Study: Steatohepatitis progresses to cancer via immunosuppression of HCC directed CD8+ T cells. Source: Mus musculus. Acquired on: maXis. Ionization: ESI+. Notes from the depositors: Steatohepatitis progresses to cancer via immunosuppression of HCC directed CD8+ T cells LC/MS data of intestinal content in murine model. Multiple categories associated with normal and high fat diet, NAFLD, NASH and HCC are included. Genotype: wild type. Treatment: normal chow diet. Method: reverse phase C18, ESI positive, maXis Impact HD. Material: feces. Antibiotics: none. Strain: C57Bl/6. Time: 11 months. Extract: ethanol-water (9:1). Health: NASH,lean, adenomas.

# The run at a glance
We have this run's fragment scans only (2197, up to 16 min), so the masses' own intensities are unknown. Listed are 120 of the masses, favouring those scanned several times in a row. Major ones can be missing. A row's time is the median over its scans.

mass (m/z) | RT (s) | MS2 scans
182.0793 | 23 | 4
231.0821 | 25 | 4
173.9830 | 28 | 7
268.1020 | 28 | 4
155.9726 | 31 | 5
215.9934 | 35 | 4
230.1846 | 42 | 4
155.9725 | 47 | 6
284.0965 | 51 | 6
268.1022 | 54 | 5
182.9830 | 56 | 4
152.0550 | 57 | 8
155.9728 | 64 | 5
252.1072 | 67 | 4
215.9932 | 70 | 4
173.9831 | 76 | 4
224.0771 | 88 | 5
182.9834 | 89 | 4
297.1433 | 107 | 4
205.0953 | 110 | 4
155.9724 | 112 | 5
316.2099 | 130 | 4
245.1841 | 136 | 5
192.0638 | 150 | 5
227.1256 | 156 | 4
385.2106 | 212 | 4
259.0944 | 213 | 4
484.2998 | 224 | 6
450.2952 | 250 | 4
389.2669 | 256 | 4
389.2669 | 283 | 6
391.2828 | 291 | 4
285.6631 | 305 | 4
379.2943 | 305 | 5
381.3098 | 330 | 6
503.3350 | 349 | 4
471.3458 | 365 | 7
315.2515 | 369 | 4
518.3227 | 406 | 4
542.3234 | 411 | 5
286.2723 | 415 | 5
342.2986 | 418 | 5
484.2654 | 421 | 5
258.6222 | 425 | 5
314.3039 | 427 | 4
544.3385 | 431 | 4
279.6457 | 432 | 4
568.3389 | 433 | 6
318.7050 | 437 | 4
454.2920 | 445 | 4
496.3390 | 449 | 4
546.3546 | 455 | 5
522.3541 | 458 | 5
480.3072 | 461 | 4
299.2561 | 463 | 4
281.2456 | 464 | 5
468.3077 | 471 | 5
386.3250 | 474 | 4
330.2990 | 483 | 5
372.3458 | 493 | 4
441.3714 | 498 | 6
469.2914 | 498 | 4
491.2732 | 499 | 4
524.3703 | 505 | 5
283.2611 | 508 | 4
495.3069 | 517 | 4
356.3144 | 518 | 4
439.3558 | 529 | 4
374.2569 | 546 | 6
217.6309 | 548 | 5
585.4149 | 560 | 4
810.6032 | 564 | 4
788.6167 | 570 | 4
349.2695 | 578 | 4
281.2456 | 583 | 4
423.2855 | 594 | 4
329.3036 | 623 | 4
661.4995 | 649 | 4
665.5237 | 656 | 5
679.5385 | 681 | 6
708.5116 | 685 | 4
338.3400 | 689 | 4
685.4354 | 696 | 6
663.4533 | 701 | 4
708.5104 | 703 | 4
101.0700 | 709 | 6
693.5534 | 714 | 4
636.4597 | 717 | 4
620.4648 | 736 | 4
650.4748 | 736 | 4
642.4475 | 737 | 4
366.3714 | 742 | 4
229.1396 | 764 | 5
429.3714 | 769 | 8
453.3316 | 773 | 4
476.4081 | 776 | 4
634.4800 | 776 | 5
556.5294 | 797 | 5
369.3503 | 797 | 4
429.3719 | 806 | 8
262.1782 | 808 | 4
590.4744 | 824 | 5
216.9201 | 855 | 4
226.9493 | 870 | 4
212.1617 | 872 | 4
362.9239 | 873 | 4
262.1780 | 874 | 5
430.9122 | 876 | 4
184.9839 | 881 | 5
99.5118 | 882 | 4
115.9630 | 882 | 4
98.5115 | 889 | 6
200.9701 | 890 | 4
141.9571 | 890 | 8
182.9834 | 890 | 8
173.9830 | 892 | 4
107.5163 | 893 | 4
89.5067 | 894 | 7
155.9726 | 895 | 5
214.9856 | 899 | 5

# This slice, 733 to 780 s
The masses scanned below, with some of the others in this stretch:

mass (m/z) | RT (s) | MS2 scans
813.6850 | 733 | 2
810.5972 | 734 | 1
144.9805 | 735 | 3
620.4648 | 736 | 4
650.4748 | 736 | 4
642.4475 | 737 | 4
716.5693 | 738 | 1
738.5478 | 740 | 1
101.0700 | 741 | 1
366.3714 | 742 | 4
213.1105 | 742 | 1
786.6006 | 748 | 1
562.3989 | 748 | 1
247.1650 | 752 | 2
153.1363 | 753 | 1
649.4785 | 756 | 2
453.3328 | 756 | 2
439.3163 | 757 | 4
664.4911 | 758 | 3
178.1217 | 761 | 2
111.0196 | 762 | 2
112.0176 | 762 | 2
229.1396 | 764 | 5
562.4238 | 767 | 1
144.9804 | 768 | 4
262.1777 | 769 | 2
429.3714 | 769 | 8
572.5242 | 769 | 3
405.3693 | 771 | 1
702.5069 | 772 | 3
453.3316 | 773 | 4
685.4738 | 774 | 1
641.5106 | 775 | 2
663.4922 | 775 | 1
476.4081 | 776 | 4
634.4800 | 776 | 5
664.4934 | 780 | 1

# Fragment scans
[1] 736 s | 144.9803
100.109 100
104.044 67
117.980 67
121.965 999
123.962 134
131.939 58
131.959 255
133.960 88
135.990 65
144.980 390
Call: Likely inorganic or metal-containing ion. (p = 0.80)

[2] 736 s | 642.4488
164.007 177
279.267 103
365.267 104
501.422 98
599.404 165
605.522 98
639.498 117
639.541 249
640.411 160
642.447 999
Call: Ion formula C33H66NNaO7P+; adduct and structure open. Another ion of the same compound would help confirm this.

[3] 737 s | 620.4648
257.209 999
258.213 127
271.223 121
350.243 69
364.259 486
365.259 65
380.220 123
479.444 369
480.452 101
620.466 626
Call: A weak lead: PE O-28:1, C33H66NO7P, [M+H]+. (p = 0.55).
Annotated peaks: 257.209 = C15H29O3+ | 350.243 = C17H37NO4P+ | 364.259 = C18H39NO4P+ | 380.220 = C17H35NO6P+ | 479.444 = C31H59O3+ (C2H8NO4P lost) | 620.466 = C33H67NO7P+ (precursor)

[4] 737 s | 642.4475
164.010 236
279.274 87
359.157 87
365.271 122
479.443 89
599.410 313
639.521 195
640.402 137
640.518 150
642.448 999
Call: Elutes with scan 3, and together they fit one molecule, C33H66NO7P, as [M+H]+ there and [M+Na]+ here. A weak lead: PE O-28:1, C33H66NO7P, [M+Na]+. Another ion of the same compound would help confirm this. (p = 0.60).
Annotated peaks: 359.157 = C15H29NaO6P+ | 365.271 = C22H37O4+ | 599.410 = C31H61NaO7P+ (C2H5N lost) | 642.448 = C33H66NNaO7P+ (precursor)

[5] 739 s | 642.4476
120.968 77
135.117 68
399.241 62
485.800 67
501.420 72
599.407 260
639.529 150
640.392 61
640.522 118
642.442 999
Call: Appears at about the same time as scan 3, and the two masses fit one molecule, C33H66NO7P, as [M+H]+ there and [M+Na]+ here. Likely the lipid PE O-28:1 (C33H66NO7P, [M+Na]+). Another ion of the same compound would help confirm this. (p = 0.72).
Annotated peaks: 120.968 = C2H2O4P+ | 135.117 = C10H15+ | 599.407 = C31H61NaO7P+ (C2H5N lost) | 642.442 = C33H66NNaO7P+ (precursor)

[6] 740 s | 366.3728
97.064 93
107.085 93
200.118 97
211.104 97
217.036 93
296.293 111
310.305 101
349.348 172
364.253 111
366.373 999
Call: Tentative composition C24H48NO+.

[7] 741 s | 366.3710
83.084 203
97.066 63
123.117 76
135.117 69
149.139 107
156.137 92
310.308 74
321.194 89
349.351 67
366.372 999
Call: A weak lead: FA 24:1 amide, C24H47NO, [M+H]+. This scan alone may not settle the call. (p = 0.65).
Annotated peaks: 83.084 = C6H11+ | 97.066 = C6H9O+ | 123.117 = C9H15+ | 135.117 = C10H15+ | 156.137 = C9H18NO+ | 310.308 = C20H40NO+ (C4H8 lost) | 366.372 = C24H48NO+ (precursor)

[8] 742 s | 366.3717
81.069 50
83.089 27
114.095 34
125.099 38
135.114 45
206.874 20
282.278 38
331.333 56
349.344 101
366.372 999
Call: Tentative composition C24H48NO+.

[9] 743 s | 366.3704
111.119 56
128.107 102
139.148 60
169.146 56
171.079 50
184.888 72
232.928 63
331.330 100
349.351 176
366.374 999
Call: Tentative composition C24H48NO+. This scan alone may not settle the call.

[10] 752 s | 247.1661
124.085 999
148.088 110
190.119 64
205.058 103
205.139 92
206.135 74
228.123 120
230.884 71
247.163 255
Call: Tentative composition C12H19N6+. This scan alone may not settle the call. Some main peaks are unassigned, so the spectrum may be mixed.

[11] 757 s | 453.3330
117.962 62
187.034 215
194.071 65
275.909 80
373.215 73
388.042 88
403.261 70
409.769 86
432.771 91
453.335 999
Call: Tentative composition C30H45O3+. This scan alone may not settle the call.

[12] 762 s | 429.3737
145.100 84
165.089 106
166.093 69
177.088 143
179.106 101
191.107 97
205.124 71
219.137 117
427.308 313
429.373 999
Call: Ion formula C29H49O2+; adduct and structure open. This scan alone may not settle the call.

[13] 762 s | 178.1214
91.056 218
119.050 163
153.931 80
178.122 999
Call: Ion formula C11H16NO+; adduct and structure open. This scan alone may not settle the call.

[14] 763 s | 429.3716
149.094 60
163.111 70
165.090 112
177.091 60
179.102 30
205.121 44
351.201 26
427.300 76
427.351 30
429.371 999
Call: Tentative composition C29H49O2+.

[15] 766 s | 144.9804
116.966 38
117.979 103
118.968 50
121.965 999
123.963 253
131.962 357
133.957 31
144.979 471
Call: Likely inorganic or metal-containing ion. (p = 0.80)

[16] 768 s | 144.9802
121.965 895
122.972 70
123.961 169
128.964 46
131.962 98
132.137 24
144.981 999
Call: Likely inorganic or metal-containing ion. This scan alone may not settle the call. (p = 0.75)

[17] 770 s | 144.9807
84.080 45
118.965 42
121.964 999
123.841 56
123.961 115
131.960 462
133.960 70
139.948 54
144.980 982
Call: Likely inorganic or metal-containing ion. (p = 0.80)

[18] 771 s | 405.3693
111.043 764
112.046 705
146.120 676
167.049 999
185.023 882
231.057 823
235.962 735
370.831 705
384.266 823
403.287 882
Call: Tentative composition C27H49O2+. This scan alone may not settle the call.

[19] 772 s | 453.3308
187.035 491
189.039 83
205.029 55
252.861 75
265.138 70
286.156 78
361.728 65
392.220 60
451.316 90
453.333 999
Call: Tentative composition C30H45O3+. This scan alone may not settle the call.

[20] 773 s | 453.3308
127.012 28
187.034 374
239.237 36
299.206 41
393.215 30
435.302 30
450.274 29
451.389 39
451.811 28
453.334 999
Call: Tentative composition C30H45O3+. This scan alone may not settle the call.

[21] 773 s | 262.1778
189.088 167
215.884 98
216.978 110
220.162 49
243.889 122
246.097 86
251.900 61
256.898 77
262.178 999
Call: Tentative composition C16H24NO2+. This scan alone may not settle the call.

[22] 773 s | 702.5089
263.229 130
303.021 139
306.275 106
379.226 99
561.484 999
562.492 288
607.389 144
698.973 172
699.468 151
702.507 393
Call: Tentative composition C38H73NO8P+. (p = 0.81).
Annotated peaks: 561.484 = C36H65O4+ (C2H8NO4P lost) | 562.492 = C32H69NO4P+ (C6H4O4 lost)

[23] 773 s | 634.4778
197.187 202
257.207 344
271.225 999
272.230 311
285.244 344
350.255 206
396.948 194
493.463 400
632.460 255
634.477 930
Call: A weak lead: PE O-29:1, C34H68NO7P, [M+H]+.

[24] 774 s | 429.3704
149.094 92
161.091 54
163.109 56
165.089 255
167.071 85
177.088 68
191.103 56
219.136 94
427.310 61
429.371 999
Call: Tentative composition C29H49O2+.

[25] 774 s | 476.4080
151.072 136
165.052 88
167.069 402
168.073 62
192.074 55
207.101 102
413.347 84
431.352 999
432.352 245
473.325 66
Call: Tentative composition C30H54NO3+. This scan alone may not settle the call. (p = 0.67).
Annotated peaks: 167.069 = C9H11O3+ | 207.101 = C12H15O3+ | 431.352 = C28H47O3+ (C2H7N lost) | 432.352 = C27H46NO3+ (C3H8 lost)

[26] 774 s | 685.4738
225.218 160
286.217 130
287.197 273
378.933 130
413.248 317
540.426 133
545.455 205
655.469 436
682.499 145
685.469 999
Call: No confident formula. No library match.

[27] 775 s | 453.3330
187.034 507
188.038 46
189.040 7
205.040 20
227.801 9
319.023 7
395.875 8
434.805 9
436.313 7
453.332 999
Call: Tentative composition C30H45O3+. This scan alone may not settle the call.

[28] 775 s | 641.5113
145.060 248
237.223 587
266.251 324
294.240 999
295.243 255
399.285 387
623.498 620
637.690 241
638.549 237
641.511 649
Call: Tentative composition C36H69N2O7+. (p = 0.76).
Annotated peaks: 145.060 = C5H9N2O3+ | 237.223 = C16H29O+ | 294.240 = C18H32NO2+ | 399.285 = C21H39N2O5+ | 623.498 = C36H67N2O6+ (H2O lost) | 641.511 = C36H69N2O7+ (precursor)
Possible structures for C36H68N2O7 [M+H]+ (probability): 0.38 CC(C)CCCCCCCCCCCC(=O)OC(CCCCCCCCCCC(C)C)CC(=O)NCC(=O)NC(CO)C(=O)O | 0.13 Topostin D (D640), CCCCCCCCCCCCCC(CC(=O)NCC(=O)NC(CO)C(=O)O)OC(=O)CCCCCCCCCCCC(C)C | 0.08 NAGlySer 15:0/16:0, CCCCCCCCCCCCCCC(=O)OC(CCCCCCCC)CCCCCCC(=O)NCC(=O)NC(CO)C(=O)O | 0.41 other

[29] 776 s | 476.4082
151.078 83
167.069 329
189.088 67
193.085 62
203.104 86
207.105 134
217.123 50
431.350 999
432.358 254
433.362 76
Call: Tentative composition C30H54NO3+. This scan alone may not settle the call. (p = 0.76).
Annotated peaks: 167.069 = C9H11O3+ | 193.085 = C11H13O3+ | 217.123 = C14H17O2+ | 431.350 = C28H47O3+ (C2H7N lost)

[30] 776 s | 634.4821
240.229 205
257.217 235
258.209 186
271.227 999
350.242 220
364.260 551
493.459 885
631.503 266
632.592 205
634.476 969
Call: Tentative composition C34H69NO7P+. (p = 0.59).
Annotated peaks: 258.209 = C14H28NO3+ | 271.227 = C16H31O3+ | 350.242 = C17H37NO4P+ | 364.260 = C18H39NO4P+ | 493.459 = C32H61O3+ (C2H8NO4P lost) | 634.476 = C34H69NO7P+ (precursor)

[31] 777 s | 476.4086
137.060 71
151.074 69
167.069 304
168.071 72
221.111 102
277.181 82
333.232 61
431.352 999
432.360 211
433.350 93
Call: Tentative composition C30H54NO3+. This scan alone may not settle the call. (p = 0.76).
Annotated peaks: 137.060 = C8H9O2+ | 151.074 = C9H11O2+ | 167.069 = C9H11O3+ | 277.181 = C17H25O3+ (C13H29N lost) | 431.352 = C28H47O3+ (C2H7N lost)

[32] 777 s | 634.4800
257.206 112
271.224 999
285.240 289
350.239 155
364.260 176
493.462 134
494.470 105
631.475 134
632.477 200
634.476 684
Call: Likely the lipid PE O-29:1 (C34H68NO7P, [M+H]+). (p = 0.75).
Annotated peaks: 271.224 = C16H31O3+ | 285.240 = C17H33O3+ | 364.260 = C18H39NO4P+ | 493.462 = C32H61O3+ (C2H8NO4P lost) | 634.476 = C34H69NO7P+ (precursor)

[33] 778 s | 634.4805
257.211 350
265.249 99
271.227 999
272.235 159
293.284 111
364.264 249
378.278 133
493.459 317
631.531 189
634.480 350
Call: C34H69NO7P+; most likely C34H68NO7P as [M+H]+. No structure assigned. (p = 0.74).
Annotated peaks: 257.211 = C15H29O3+ | 271.227 = C16H31O3+ | 272.235 = C19H30N+ | 293.284 = C20H37O+ | 364.264 = C18H39NO4P+ | 378.278 = C19H41NO4P+ | 493.459 = C32H61O3+ (C2H8NO4P lost) | 634.480 = C34H69NO7P+ (precursor)

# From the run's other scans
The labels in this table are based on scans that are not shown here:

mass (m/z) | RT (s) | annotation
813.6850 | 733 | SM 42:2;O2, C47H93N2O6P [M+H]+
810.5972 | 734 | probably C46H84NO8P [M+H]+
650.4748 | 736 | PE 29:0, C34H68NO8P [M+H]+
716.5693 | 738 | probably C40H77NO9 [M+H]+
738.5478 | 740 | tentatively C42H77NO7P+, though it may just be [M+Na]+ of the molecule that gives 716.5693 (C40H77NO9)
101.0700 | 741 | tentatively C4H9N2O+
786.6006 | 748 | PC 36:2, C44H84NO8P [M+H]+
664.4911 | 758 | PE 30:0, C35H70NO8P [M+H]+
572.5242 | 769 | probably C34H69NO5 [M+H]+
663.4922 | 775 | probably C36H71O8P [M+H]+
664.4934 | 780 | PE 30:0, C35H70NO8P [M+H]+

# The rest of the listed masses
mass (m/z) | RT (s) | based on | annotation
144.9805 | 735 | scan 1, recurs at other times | probably an inorganic or metal-containing ion (perhaps background, or a peak's tail)
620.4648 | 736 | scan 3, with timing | probably [M+H]+ of the molecule that gives 642.4475 (likely PE O-28:1)
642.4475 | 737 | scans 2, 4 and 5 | likely PE O-28:1, C33H66NO7P [M+Na]+
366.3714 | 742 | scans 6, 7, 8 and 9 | tentatively FA 24:1 amide, C24H47NO [M+H]+, usually a lab contaminant
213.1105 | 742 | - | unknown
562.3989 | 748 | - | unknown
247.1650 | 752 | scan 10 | tentatively C12H19N6+ (the spectrum may be mixed)
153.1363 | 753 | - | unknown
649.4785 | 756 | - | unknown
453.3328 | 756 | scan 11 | tentatively C30H45O3+
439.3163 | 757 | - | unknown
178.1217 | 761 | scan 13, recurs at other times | probably C11H16NO+ (perhaps background, or a peak's tail)
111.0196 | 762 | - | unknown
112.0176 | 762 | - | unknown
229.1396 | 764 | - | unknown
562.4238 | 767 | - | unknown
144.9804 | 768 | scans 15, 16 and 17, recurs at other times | probably an inorganic or metal-containing ion (perhaps background, or a peak's tail)
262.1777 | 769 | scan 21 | tentatively C16H24NO2+
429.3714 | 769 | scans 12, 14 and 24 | probably C29H49O2+
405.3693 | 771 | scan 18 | tentatively C27H49O2+
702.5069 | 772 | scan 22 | tentatively C38H73NO8P+
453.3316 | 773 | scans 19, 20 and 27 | tentatively C30H45O3+
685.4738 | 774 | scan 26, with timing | probably [M+Na]+ of the molecule that gives 663.4922 (C36H71O8P)
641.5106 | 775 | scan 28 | tentatively C36H69N2O7+
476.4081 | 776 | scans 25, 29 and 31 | tentatively C30H54NO3+
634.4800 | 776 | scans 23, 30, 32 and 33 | likely PE O-29:1, C34H68NO7P [M+H]+

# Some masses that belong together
- At 737 s, 2 masses probably come from one molecule, likely PE O-28:1 (C33H66NO7P): 642.4475 [M+Na]+ and 620.4648 [M+H]+.
- At 775 s, 2 masses probably come from one molecule, C36H71O8P: 663.4922 [M+H]+ and 685.4738 [M+Na]+.